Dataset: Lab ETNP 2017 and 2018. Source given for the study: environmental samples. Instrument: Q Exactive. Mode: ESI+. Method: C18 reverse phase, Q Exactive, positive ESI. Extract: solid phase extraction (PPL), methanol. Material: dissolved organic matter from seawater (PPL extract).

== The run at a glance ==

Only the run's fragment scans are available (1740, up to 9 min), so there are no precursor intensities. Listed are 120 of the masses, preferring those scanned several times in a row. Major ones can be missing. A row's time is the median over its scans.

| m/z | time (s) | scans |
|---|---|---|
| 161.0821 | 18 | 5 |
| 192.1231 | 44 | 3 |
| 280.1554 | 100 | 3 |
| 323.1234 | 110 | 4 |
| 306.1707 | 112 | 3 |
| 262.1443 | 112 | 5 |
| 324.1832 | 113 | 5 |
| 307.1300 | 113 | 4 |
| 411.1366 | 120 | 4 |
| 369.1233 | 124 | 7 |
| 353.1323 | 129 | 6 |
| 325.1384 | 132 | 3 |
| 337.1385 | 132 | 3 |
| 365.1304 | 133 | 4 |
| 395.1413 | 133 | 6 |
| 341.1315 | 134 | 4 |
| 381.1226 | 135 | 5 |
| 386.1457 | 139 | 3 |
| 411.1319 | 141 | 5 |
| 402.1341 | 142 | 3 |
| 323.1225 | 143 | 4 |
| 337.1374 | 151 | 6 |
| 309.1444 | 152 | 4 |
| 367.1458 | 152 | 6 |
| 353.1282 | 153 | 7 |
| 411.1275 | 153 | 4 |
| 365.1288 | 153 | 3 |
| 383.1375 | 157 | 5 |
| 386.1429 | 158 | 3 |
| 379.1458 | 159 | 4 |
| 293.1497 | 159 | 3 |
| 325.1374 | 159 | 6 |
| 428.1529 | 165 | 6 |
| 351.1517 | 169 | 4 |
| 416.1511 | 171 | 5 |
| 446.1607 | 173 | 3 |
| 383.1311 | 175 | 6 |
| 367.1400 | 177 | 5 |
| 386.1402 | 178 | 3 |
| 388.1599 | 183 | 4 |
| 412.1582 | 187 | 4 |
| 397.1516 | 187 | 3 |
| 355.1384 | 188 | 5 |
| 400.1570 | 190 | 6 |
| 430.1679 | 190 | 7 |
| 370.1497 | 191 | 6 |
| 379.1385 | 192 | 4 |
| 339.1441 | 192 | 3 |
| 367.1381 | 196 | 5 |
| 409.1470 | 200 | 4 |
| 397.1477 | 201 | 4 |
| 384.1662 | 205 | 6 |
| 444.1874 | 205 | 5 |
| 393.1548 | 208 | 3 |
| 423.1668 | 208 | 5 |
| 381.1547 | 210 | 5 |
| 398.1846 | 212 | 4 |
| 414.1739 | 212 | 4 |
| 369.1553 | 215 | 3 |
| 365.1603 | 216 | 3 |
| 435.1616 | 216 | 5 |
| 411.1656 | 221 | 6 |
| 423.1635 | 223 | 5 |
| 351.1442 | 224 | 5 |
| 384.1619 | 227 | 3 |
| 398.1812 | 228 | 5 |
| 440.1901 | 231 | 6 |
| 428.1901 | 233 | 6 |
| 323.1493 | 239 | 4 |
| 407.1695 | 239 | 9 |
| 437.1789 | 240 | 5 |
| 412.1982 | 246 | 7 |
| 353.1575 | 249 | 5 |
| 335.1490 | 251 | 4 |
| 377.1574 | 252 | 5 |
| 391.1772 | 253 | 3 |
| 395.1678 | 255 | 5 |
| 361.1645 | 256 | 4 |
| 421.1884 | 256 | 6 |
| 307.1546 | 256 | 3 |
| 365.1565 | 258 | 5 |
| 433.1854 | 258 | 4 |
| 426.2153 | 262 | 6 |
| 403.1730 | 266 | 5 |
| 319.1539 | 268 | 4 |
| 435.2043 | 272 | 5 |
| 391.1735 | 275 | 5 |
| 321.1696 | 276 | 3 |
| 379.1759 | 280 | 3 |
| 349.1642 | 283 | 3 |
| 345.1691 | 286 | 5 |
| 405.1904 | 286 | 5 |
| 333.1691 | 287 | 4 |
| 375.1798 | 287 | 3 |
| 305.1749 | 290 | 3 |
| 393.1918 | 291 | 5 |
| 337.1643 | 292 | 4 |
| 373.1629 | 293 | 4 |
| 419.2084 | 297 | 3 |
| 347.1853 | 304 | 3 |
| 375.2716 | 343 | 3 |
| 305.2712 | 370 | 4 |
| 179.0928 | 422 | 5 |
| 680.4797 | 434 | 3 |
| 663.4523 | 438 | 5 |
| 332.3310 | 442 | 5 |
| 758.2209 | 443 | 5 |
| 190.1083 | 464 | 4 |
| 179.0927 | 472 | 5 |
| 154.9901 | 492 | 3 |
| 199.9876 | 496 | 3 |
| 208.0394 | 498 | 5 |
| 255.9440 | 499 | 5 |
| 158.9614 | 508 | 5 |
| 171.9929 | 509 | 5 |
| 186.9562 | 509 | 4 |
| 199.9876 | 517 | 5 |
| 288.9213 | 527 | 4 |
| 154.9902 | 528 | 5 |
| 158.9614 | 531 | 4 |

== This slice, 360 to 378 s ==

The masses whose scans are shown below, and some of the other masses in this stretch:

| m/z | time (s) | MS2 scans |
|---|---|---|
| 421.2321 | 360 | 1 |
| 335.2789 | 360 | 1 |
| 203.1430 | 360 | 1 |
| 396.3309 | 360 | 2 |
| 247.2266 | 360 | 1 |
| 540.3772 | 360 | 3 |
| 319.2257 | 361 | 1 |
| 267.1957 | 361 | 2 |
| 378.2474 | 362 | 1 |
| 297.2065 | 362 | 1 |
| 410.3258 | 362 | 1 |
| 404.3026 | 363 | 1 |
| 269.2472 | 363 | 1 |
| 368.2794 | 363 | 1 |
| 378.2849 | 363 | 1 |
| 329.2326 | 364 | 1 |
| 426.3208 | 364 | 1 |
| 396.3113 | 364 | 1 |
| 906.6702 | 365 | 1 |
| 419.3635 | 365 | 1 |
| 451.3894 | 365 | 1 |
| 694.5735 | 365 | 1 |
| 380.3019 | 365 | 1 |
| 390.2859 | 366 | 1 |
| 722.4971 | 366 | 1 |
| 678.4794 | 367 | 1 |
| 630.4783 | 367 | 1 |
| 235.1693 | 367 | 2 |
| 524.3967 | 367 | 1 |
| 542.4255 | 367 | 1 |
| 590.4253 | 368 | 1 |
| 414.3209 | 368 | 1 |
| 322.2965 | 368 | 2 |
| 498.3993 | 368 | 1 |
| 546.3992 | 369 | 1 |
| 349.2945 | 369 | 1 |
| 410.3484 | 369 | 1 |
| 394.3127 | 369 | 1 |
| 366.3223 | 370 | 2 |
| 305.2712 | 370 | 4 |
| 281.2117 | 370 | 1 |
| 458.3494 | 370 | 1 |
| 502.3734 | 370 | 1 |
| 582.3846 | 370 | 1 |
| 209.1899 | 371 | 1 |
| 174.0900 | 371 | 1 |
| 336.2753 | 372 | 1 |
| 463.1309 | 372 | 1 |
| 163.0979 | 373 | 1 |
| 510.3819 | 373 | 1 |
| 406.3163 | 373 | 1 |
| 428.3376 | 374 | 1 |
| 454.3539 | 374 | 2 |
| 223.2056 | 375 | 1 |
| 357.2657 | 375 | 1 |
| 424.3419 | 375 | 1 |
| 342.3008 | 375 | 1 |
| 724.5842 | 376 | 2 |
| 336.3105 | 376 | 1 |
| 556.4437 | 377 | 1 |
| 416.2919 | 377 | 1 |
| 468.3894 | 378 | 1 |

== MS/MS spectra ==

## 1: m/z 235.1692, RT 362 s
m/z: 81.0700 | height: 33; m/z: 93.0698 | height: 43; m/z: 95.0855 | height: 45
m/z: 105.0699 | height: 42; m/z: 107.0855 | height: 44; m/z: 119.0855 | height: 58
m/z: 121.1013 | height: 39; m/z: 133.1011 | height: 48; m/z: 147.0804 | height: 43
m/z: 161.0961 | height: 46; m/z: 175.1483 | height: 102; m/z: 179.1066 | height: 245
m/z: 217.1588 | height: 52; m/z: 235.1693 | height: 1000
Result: Composition C15H23O2+; not identified further. Confidence 1.00.
Fragment ions: 235.1693 precursor; 217.1588 C15H21O+ (loss of H2O); 179.1066 C11H15O2+ (loss of C4H8); 175.1483 C13H19+ (loss of C2H4O2); 161.0961 C11H13O+ (loss of C4H10O); 147.0804 C10H11O+ (loss of C5H12O); 133.1011 C10H13+ (loss of C5H10O2); 121.1013 C9H13+ (loss of C6H10O2); 119.0855 C9H11+ (loss of C6H12O2); 107.0855 C8H11+ (loss of C7H12O2); 105.0699 C8H9+ (loss of C7H14O2); 95.0855 C7H11+ (loss of C8H12O2); 93.0698 C7H9+ (loss of C8H14O2); 81.0700 C6H9+ (loss of C9H14O2)

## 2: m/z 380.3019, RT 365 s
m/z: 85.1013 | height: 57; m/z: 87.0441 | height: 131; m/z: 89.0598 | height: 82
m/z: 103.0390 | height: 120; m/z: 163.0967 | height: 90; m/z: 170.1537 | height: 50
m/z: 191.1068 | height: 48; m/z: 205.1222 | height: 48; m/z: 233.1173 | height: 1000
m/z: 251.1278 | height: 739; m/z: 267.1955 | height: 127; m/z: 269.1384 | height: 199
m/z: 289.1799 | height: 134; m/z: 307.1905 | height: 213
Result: Small ions: 163.0967 C7H15O4+, 103.0390 C4H7O3+, 89.0598 C4H9O2+, 87.0441 C4H7O2+, 85.1013 C6H13+. No confident formula. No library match.

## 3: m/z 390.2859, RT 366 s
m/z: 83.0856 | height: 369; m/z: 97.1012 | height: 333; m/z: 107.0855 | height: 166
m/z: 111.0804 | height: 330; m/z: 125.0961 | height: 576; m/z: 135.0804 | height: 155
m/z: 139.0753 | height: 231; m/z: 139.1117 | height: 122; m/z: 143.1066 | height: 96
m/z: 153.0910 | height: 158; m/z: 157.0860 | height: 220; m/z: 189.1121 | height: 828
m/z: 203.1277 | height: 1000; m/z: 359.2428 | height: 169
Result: C20H40NO6+; most likely C20H36O6 as [M+NH4]+. No structure assigned. Confidence 0.90.
Fragment ions: 359.2428 C19H35O6+ (loss of CH5N); 203.1277 C10H19O4+ (loss of C10H21NO2); 189.1121 C9H17O4+; 157.0860 C8H13O3+; 153.0910 C9H13O2+; 143.1066 C8H15O2+; 139.1117 C9H15O+; 139.0753 C8H11O2+; 135.0804 C9H11O+; 125.0961 C8H13O+; 111.0804 C7H11O+; 107.0855 C8H11+; 97.1012 C7H13+; 83.0856 C6H11+

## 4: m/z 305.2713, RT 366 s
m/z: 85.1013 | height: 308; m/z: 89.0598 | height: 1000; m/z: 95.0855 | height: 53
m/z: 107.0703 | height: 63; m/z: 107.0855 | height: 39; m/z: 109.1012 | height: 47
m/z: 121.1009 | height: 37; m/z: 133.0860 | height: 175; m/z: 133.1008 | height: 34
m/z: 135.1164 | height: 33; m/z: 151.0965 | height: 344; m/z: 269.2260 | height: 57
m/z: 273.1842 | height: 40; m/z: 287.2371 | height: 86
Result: Small ions: 95.0855 C7H11+, 89.0598 C4H9O2+, 85.1013 C6H13+. Possible markers: 89.0598 (polyethylene glycol unit). No confident formula. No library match.

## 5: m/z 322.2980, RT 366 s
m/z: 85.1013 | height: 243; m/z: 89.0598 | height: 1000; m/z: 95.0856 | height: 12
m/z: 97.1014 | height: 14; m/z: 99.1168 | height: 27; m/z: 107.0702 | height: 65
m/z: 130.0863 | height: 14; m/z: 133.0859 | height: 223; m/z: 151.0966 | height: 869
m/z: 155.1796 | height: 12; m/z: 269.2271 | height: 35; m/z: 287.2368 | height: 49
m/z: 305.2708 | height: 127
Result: Mass differences fit NH3 to 305.2708. Small ions: 107.0702 C4H11O3+, 89.0598 C4H9O2+, 85.1013 C6H13+. Possible markers: 89.0598 (polyethylene glycol unit). No confident formula. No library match.

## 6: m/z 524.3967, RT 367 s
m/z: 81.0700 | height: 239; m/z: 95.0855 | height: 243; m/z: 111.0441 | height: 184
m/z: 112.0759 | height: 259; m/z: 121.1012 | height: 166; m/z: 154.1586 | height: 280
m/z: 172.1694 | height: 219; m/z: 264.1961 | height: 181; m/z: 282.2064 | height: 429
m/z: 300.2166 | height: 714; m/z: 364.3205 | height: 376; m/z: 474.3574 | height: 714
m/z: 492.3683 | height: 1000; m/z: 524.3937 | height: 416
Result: Small ions: 172.1694 C10H22NO+, 154.1586 C10H20N+, 121.1012 C9H13+, 112.0759 C6H10NO+, 111.0441 C6H7O2+, 95.0855 C7H11+, 81.0700 C6H9+. No confident formula. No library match.

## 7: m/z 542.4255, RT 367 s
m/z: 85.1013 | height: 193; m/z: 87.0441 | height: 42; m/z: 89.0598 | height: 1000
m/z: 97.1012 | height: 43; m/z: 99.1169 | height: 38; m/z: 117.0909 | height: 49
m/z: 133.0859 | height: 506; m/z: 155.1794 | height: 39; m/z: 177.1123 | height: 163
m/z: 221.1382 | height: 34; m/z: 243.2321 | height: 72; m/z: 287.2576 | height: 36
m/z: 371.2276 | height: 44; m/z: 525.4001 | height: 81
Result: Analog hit: Polidocanol | CCCCCCCCCCCCOCCOCCOCCOCCOCCOCCOCCOCCOCCO | [M+NH4]+ | delta -58.0419 | -C3H6O. (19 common, 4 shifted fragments) Likely C27H56O9, observed as [M+NH4]+. The link is tentative.
Fragment ions: 525.4001 C27H57O9+ (loss of NH3); 371.2276 C16H35O9+ (loss of C11H25N); 243.2321 C15H31O2+; 221.1382 C10H21O5+; 177.1123 C8H17O4+; 155.1794 C11H23+; 133.0859 C6H13O3+; 117.0909 C6H13O2+; 99.1169 C7H15+; 97.1012 C7H13+; 89.0598 C4H9O2+; 87.0441 C4H7O2+; 85.1013 C6H13+

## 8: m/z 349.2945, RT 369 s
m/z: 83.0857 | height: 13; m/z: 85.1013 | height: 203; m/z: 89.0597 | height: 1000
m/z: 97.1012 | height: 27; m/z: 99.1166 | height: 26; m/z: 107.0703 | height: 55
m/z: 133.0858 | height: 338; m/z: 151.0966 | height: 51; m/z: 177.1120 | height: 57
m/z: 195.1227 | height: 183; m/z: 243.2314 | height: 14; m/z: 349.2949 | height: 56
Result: Composition C19H41O5+; not identified further. Confidence 1.00.
Fragment ions: 349.2949 precursor; 195.1227 C8H19O5+ (loss of C11H22); 151.0966 C6H15O4+ (loss of C13H26O); 107.0703 C4H11O3+; 85.1013 C6H13+

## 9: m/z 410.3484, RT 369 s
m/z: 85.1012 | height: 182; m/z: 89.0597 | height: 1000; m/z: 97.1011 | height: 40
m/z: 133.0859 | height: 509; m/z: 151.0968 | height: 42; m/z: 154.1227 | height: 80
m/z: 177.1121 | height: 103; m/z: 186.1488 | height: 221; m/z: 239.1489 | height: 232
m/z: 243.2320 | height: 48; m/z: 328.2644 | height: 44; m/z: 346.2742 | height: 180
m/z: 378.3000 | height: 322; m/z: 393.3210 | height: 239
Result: Composition C21H48NO6+; not identified further. Confidence 0.99. Likely class: Organooxygen compounds.
Fragment ions: 393.3210 C21H45O6+ (loss of NH3); 239.1489 C10H23O6+ (loss of C11H25N); 186.1488 C10H20NO2+; 154.1227 C9H16NO+; 151.0968 C6H15O4+; 85.1012 C6H13+

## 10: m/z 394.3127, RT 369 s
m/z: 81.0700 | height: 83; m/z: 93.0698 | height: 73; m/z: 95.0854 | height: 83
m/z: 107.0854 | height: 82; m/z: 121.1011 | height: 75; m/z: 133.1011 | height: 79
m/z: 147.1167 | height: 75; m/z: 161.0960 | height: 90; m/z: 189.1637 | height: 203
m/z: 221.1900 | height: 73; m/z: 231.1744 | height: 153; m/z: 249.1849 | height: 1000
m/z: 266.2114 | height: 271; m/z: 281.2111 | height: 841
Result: Small ions: 147.1167 C11H15+, 133.1011 C10H13+, 121.1011 C9H13+, 107.0854 C8H11+, 95.0854 C7H11+, 93.0698 C7H9+, 81.0700 C6H9+. No confident formula. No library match.

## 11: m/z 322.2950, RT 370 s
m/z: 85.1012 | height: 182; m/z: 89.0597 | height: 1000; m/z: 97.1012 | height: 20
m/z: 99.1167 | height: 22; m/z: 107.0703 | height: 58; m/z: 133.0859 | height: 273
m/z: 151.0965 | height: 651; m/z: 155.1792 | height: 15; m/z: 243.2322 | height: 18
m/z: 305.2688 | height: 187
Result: [M+NH4]+ of C17H36O4; a weak lead is 2-[2-(2-undecoxyethoxy)ethoxy]ethanol, CCCCCCCCCCCOCCOCCOCCO or something close to it. Confidence 0.69. Likely class: Organooxygen compounds.
Fragment ions: 305.2688 C17H37O4+ (loss of NH3); 151.0965 C6H15O4+ (loss of C11H25N); 107.0703 C4H11O3+; 85.1012 C6H13+

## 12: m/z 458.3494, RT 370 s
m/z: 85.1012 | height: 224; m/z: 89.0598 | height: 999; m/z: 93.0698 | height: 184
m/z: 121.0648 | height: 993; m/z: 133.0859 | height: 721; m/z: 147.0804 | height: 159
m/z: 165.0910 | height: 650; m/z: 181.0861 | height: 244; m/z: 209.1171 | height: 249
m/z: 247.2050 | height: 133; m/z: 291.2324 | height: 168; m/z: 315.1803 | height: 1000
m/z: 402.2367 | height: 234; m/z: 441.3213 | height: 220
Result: Composition C25H48NO6+; not identified further. Confidence 1.00.
Fragment ions: 441.3213 C25H45O6+ (loss of NH3); 315.1803 C16H27O6+ (loss of C9H21N); 247.2050 C17H27O+; 209.1171 C12H17O3+; 181.0861 C10H13O3+; 165.0910 C10H13O2+; 147.0804 C10H11O+; 121.0648 C8H9O+; 93.0698 C7H9+; 85.1012 C6H13+

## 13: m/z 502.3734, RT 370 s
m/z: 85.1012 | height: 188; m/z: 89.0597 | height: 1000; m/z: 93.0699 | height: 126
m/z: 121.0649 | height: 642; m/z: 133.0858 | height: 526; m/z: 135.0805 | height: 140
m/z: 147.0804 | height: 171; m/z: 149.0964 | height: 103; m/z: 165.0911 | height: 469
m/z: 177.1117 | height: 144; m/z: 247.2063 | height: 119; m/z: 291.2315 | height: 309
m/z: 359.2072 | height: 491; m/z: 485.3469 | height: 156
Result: Composition C27H52NO7+; not identified further. Confidence 1.00. Likely class: Benzene and substituted derivatives.
Fragment ions: 485.3469 C27H49O7+ (loss of NH3); 359.2072 C18H31O7+ (loss of C9H21N); 247.2063 C17H27O+; 165.0911 C10H13O2+; 149.0964 C10H13O+; 147.0804 C10H11O+; 135.0805 C9H11O+; 121.0649 C8H9O+; 93.0699 C7H9+; 85.1012 C6H13+

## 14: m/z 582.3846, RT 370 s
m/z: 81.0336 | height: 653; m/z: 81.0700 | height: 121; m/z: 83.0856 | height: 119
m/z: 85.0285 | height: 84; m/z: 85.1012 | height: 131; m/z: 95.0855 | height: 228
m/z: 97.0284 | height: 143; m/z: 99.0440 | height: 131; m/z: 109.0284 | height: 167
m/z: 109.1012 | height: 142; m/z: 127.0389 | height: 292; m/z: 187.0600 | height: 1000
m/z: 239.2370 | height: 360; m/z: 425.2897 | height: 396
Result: [M+NH4]+ of C28H52O11; a weak lead is CCCCCCCCCCCCCCCC(=O)OC1C(O)C(COC(C)=O)OC(OCC(O)C(O)CO)C1O or something close to it. Confidence 0.51. Likely class: Saccharolipids.
Fragment ions: 239.2370 C16H31O+; 187.0600 C8H11O5+; 127.0389 C6H7O3+; 109.1012 C8H13+; 109.0284 C6H5O2+; 99.0440 C5H7O2+; 97.0284 C5H5O2+; 95.0855 C7H11+; 85.1012 C6H13+; 85.0285 C4H5O2+; 83.0856 C6H11+; 81.0700 C6H9+; 81.0336 C5H5O+

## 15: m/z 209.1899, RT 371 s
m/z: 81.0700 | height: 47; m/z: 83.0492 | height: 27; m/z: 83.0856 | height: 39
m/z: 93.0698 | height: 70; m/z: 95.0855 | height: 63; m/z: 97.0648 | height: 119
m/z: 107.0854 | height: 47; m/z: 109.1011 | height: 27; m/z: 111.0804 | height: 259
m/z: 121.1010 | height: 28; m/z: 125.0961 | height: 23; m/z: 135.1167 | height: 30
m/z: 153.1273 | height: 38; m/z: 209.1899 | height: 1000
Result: Composition C14H25O+; not identified further. Confidence 1.00.
Fragment ions: 209.1899 precursor; 153.1273 C10H17O+ (loss of C4H8); 135.1167 C10H15+ (loss of C4H10O); 125.0961 C8H13O+ (loss of C6H12); 121.1010 C9H13+ (loss of C5H12O); 111.0804 C7H11O+ (loss of C7H14); 109.1011 C8H13+ (loss of C6H12O); 107.0854 C8H11+ (loss of C6H14O); 97.0648 C6H9O+ (loss of C8H16); 95.0855 C7H11+ (loss of C7H14O); 93.0698 C7H9+ (loss of C7H16O); 83.0856 C6H11+ (loss of C8H14O); 83.0492 C5H7O+ (loss of C9H18); 81.0700 C6H9+ (loss of C8H16O)

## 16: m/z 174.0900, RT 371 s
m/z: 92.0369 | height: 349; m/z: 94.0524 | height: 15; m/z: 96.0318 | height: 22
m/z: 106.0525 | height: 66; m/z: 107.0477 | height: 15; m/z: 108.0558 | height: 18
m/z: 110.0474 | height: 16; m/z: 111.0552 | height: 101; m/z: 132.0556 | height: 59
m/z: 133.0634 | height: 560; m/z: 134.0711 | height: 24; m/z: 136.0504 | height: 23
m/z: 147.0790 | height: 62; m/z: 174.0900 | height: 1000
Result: Mass differences fit HCN to 147.0790. Small ions: 132.0556 C7H6N3+. No confident formula. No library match.

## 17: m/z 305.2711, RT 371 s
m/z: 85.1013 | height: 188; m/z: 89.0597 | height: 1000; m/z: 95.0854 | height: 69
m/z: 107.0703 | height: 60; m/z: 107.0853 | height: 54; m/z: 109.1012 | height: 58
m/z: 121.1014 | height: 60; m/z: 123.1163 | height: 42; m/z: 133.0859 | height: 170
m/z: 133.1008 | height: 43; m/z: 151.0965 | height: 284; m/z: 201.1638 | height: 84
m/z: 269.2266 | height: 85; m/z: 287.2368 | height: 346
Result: Comes out with scan 11, and the two masses fit one molecule, C17H36O4, as [M+NH4]+ there and [M+H]+ here. Going by this scan only: Small ions: 95.0854 C7H11+, 89.0597 C4H9O2+, 85.1013 C6H13+. Possible markers: 89.0597 (polyethylene glycol unit). No confident formula. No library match.

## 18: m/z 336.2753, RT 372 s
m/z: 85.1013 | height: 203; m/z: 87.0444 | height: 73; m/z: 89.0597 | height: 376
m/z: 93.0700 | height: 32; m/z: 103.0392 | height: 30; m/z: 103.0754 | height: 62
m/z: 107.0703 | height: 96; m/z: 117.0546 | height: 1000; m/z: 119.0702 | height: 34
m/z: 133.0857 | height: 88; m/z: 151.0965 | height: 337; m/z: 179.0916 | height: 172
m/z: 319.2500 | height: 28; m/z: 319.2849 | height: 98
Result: C17H38NO5+; most likely C17H34O5 as [M+NH4]+. No structure assigned. Confidence 0.98.
Chance of each structure for C17H34O5 [M+NH4]+: methyl 2-[2-(2-decoxyethoxy)ethoxy]acetate, CCCCCCCCCCOCCOCCOCC(=O)OC 22%; other 78%
Fragment ions: 179.0916 C7H15O5+ (loss of C10H23N); 151.0965 C6H15O4+ (loss of C11H23NO); 117.0546 C5H9O3+; 107.0703 C4H11O3+; 103.0754 C5H11O2+; 87.0444 C4H7O2+; 85.1013 C6H13+

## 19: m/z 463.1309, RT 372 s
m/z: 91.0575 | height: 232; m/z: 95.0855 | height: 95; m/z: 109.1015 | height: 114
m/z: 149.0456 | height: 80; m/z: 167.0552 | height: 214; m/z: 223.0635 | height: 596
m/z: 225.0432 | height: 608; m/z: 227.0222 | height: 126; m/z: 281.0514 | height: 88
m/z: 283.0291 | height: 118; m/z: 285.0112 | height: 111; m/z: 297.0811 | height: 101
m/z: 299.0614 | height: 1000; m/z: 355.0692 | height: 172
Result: Likely siloxane background ion. Confidence 0.99.

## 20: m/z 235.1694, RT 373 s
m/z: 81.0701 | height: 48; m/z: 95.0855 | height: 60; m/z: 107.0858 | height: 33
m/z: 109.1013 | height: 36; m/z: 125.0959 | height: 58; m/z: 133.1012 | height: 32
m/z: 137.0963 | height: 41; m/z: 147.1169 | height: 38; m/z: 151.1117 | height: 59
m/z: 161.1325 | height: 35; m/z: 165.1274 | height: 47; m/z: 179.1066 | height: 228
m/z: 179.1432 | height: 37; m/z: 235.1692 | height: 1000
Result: C15H23O2+; most likely C15H22O2 as [M+H]+. No structure assigned. Confidence 0.84.
Chance of each structure for C15H22O2 [M+H]+: 3,5-Ditert-butyl-4-hydroxybenzaldehyde, CC(C)(C)c1cc(C=O)cc(C(C)(C)C)c1O 29%; 3,5-Di-tert-butylsalicylaldehyde, CC(C)(C)c1cc(C=O)c(O)c(C(C)(C)C)c1 9%; other 62%
Fragment ions: 235.1692 precursor; 179.1432 C12H19O+ (loss of C3H4O); 179.1066 C11H15O2+ (loss of C4H8); 165.1274 C11H17O+ (loss of C4H6O); 161.1325 C12H17+ (loss of C3H6O2); 151.1117 C10H15O+ (loss of C5H8O); 147.1169 C11H15+ (loss of C4H8O2); 137.0963 C9H13O+ (loss of C6H10O); 133.1012 C10H13+ (loss of C5H10O2); 125.0959 C8H13O+ (loss of C7H10O); 109.1013 C8H13+ (loss of C7H10O2); 107.0858 C8H11+ (loss of C7H12O2); 95.0855 C7H11+ (loss of C8H12O2); 81.0701 C6H9+ (loss of C9H14O2)

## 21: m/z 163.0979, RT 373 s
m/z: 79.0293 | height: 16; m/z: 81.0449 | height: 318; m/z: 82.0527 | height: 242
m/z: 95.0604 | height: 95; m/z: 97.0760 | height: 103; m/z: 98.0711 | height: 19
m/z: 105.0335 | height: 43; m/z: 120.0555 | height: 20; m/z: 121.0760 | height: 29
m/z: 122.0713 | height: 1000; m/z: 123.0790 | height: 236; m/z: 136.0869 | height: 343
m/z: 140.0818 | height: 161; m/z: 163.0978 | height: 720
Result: Composition C8H11N4+; not identified further. Confidence 1.00.
Fragment ions: 163.0978 precursor; 136.0869 C7H10N3+ (loss of HCN); 123.0790 C6H9N3+•; 122.0713 C6H8N3+ (loss of C2H3N); 97.0760 C5H9N2+ (loss of C3H2N2); 95.0604 C5H7N2+ (loss of C3H4N2); 81.0449 C4H5N2+ (loss of C4H6N2)

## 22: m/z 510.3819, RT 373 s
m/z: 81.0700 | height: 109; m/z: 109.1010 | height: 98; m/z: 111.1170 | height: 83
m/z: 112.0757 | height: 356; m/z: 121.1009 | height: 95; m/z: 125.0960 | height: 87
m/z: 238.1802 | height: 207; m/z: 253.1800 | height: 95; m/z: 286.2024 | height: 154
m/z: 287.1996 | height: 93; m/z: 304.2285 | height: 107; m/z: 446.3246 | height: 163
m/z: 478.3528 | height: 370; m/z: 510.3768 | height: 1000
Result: Small ions: 125.0960 C8H13O+, 121.1009 C9H13+, 112.0757 C6H10NO+, 111.1170 C8H15+, 109.1010 C8H13+, 81.0700 C6H9+. No confident formula. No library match.

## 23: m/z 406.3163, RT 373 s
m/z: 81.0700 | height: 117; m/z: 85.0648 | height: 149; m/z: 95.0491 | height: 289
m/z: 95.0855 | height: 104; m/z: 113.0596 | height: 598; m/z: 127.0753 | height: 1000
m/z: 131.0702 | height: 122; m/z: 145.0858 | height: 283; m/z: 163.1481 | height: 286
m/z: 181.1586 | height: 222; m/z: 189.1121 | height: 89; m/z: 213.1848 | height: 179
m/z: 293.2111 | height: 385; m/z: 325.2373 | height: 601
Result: C21H44NO6+; most likely C21H40O6 as [M+NH4]+. No structure assigned. Confidence 0.96. Likely class: Fatty Acyls.
Fragment ions: 325.2373 C19H33O4+; 293.2111 C18H29O3+; 213.1848 C13H25O2+ (loss of C8H19NO4); 189.1121 C9H17O4+; 181.1586 C12H21O+; 163.1481 C12H19+; 145.0858 C7H13O3+; 131.0702 C6H11O3+; 127.0753 C7H11O2+; 113.0596 C6H9O2+; 95.0855 C7H11+; 95.0491 C6H7O+; 85.0648 C5H9O+; 81.0700 C6H9+

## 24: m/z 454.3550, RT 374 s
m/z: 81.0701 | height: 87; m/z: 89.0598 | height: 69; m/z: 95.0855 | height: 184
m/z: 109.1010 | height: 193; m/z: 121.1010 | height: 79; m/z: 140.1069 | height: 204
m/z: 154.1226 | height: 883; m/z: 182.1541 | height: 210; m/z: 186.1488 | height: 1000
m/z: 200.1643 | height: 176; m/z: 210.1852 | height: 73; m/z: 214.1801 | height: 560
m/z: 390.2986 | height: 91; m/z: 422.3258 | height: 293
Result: Small ions: 154.1226 C9H16NO+, 140.1069 C8H14NO+, 121.1010 C9H13+, 109.1010 C8H13+, 95.0855 C7H11+, 89.0598 C4H9O2+, 81.0701 C6H9+. No confident formula. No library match.

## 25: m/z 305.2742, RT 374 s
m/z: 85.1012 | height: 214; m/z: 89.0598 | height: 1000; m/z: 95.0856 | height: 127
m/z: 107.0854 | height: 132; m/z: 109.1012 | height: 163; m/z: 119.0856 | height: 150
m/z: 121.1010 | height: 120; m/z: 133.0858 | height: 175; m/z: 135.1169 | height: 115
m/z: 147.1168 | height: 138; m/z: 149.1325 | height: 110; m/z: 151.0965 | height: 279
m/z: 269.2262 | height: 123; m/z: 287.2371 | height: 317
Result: Comes out with scan 11, and together they fit one molecule, C17H36O4, as [M+NH4]+ there and [M+H]+ here. Going by this scan only: Small ions: 95.0856 C7H11+, 89.0598 C4H9O2+, 85.1012 C6H13+. Possible markers: 89.0598 (polyethylene glycol unit). No confident formula. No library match.

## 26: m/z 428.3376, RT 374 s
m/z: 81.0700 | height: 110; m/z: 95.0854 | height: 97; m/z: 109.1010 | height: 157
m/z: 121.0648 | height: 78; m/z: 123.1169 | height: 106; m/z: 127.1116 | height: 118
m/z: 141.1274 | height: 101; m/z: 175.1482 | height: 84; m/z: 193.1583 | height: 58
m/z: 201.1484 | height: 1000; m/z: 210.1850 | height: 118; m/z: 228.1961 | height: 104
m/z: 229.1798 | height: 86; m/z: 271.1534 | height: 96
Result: Best ion formula, uncertain: C24H46NO5+.
Fragment ions: 271.1534 C14H23O5+ (loss of C10H23N); 229.1798 C13H25O3+ (loss of C11H21NO2); 228.1961 C13H26NO2+; 210.1850 C13H24NO+; 201.1484 C11H21O3+; 193.1583 C13H21O+; 175.1482 C13H19+; 141.1274 C9H17O+; 127.1116 C8H15O+; 123.1169 C9H15+; 121.0648 C8H9O+; 109.1010 C8H13+; 95.0854 C7H11+; 81.0700 C6H9+

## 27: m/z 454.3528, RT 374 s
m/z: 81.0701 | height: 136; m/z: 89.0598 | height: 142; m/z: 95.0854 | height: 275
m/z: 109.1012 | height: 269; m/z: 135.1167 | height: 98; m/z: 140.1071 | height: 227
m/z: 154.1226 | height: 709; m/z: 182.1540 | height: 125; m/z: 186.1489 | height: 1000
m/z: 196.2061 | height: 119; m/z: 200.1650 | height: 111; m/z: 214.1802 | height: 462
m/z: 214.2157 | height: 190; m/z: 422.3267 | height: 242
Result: Formula only (level 4): ion C26H48NO5+; adduct uncertain.
Fragment ions: 422.3267 C25H44NO4+ (loss of CH4O); 214.2157 C13H28NO+; 214.1802 C12H24NO2+; 200.1650 C11H22NO2+; 196.2061 C13H26N+; 186.1489 C10H20NO2+; 182.1540 C11H20NO+; 154.1226 C9H16NO+; 135.1167 C10H15+; 109.1012 C8H13+; 95.0854 C7H11+; 81.0701 C6H9+

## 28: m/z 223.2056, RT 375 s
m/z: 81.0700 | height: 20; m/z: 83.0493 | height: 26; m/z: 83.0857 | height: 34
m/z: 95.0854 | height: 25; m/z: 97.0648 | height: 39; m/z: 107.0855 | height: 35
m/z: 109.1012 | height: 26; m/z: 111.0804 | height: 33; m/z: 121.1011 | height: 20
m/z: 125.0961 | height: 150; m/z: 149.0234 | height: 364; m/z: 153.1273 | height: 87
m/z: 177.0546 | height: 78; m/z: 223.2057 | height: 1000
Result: Composition C15H27O+; not identified further.

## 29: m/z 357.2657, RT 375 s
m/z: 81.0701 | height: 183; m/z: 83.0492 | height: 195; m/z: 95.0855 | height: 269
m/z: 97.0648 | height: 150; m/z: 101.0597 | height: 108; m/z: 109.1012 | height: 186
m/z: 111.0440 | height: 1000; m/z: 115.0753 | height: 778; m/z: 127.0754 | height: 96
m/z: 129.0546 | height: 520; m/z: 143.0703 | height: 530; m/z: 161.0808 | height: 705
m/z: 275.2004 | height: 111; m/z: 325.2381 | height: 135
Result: Small ions: 143.0703 C7H11O3+, 129.0546 C6H9O3+, 127.0754 C7H11O2+, 115.0753 C6H11O2+, 111.0440 C6H7O2+, 109.1012 C8H13+, 101.0597 C5H9O2+, 97.0648 C6H9O+, 95.0855 C7H11+, 83.0492 C5H7O+, 81.0701 C6H9+. No confident formula. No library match.

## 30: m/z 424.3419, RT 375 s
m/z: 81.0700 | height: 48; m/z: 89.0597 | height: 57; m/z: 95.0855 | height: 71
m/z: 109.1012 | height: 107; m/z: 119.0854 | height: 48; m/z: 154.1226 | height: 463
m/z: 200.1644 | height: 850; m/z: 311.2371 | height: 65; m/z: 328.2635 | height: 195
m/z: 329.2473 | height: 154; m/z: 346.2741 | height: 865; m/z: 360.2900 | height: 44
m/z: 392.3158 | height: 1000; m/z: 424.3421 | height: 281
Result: Composition C25H46NO4+; not identified further. Confidence 0.97.
Fragment ions: 424.3421 precursor; 392.3158 C24H42NO3+ (loss of CH4O); 360.2900 C23H38NO2+; 346.2741 C22H36NO2+; 329.2473 C22H33O2+; 328.2635 C22H34NO+; 311.2371 C22H31O+; 200.1644 C11H22NO2+; 154.1226 C9H16NO+; 119.0854 C9H11+; 109.1012 C8H13+; 95.0855 C7H11+; 81.0700 C6H9+

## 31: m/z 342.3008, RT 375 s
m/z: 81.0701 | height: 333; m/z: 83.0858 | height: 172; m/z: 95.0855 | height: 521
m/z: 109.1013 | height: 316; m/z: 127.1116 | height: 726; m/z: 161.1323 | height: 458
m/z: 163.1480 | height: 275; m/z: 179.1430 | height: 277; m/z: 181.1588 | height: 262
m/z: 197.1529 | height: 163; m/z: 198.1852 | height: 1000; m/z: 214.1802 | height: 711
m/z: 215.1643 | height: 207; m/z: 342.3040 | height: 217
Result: Composition C20H40NO3+; not identified further. Confidence 0.91.
Fragment ions: 342.3040 precursor; 215.1643 C12H23O3+ (loss of C8H17N); 214.1802 C12H24NO2+ (loss of C8H16O); 198.1852 C12H24NO+ (loss of C8H16O2); 197.1529 C12H21O2+ (loss of C8H19NO); 181.1588 C12H21O+ (loss of C8H19NO2); 179.1430 C12H19O+; 163.1480 C12H19+; 161.1323 C12H17+; 127.1116 C8H15O+; 109.1013 C8H13+; 95.0855 C7H11+; 83.0858 C6H11+; 81.0701 C6H9+

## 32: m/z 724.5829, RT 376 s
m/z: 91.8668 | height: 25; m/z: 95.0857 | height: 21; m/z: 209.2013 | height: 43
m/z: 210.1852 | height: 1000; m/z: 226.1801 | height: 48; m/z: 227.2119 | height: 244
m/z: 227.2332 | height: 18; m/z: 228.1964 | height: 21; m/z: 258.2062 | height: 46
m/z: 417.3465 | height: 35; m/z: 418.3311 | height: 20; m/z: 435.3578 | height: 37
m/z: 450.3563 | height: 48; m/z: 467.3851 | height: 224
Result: Formula candidates: C41H78N3O7+, score 0.08. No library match.

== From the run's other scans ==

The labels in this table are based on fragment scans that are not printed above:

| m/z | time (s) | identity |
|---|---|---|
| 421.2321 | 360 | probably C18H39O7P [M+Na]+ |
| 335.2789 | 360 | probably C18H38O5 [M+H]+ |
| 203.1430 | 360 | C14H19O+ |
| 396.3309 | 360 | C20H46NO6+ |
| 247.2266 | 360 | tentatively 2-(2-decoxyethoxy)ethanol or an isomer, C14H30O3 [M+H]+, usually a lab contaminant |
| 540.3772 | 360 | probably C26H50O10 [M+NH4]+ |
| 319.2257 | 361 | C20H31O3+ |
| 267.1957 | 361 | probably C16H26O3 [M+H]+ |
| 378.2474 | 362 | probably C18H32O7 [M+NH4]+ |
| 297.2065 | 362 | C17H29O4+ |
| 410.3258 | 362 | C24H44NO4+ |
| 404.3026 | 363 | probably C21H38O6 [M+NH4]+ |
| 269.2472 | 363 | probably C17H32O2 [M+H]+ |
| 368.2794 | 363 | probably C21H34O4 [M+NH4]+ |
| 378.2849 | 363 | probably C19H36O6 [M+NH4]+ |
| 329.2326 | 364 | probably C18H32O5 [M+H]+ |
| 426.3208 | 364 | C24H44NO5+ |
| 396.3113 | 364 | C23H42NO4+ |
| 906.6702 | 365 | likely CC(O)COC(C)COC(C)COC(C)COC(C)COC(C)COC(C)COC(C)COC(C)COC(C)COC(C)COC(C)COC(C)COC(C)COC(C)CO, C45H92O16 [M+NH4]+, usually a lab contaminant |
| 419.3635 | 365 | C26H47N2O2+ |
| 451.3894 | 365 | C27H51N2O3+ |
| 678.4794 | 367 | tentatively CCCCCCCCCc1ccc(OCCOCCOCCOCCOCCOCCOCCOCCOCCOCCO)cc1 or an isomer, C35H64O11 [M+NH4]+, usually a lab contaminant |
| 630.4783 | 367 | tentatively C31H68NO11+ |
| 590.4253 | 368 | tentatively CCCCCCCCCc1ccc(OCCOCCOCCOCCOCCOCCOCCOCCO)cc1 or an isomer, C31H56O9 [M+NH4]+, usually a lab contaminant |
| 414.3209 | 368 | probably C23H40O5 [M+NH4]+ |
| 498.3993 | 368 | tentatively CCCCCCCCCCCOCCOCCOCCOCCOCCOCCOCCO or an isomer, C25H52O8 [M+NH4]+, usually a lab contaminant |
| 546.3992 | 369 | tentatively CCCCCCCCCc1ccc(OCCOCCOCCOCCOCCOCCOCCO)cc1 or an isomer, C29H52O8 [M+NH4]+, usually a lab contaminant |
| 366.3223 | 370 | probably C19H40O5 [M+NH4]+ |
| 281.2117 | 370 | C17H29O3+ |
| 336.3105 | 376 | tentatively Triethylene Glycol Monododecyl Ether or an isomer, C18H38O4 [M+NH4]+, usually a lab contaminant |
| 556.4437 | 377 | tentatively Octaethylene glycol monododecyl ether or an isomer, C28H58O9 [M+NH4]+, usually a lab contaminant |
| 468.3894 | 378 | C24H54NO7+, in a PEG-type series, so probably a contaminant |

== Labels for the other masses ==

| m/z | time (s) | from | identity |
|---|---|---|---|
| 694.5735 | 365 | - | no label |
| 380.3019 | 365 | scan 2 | no label |
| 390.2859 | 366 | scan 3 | probably C20H36O6 [M+NH4]+ |
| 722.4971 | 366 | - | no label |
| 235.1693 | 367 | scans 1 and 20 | probably C15H22O2 [M+H]+ |
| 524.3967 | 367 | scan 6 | no label |
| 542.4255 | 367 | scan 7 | probably C27H56O9 [M+NH4]+ |
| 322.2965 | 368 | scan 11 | tentatively 2-[2-(2-undecoxyethoxy)ethoxy]ethanol or an isomer, C17H36O4 [M+NH4]+, usually a lab contaminant |
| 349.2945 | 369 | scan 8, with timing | probably [M+H]+ of the molecule that gives 366.3223 (C19H40O5) |
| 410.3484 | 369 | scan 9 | C21H48NO6+ |
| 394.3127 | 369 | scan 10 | no label |
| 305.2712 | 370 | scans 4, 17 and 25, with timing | probably [M+H]+ of the molecule that gives 322.2965 (tentatively 2-[2-(2-undecoxyethoxy)ethoxy]ethanol or an isomer), usually a lab contaminant |
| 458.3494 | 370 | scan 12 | C25H48NO6+ |
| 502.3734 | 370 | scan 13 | C27H52NO7+ |
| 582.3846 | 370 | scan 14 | tentatively CCCCCCCCCCCCCCCC(=O)OC1C(O)C(COC(C)=O)OC(OCC(O)C(O)CO)C1O or an isomer, C28H52O11 [M+NH4]+ |
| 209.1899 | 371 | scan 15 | C14H25O+ |
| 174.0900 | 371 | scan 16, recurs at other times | no label (perhaps background, or a peak's tail) |
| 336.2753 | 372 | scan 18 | probably C17H34O5 [M+NH4]+ |
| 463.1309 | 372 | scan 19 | probably a siloxane background ion |
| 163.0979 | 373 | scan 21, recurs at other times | C8H11N4+ (perhaps background, or a peak's tail) |
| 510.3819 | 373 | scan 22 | no label |
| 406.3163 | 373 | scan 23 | probably C21H40O6 [M+NH4]+ |
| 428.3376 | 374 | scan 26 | tentatively C24H46NO5+ |
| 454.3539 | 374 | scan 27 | C26H48NO5+ |
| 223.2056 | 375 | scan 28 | probably C15H27O+ |
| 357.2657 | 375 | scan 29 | no label |
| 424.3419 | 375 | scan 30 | C25H46NO4+ |
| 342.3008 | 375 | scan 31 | C20H40NO3+ |
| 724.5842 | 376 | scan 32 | no label |
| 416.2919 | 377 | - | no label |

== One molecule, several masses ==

- At 368 s, 2 masses probably come from one molecule, tentatively 2-[2-(2-undecoxyethoxy)ethoxy]ethanol or an isomer (C17H36O4), usually a lab contaminant: 322.2965 [M+NH4]+ and 305.2712 [M+H]+.
- At 370 s, 2 masses probably come from one molecule, C19H40O5: 366.3223 [M+NH4]+ and 349.2945 [M+H]+.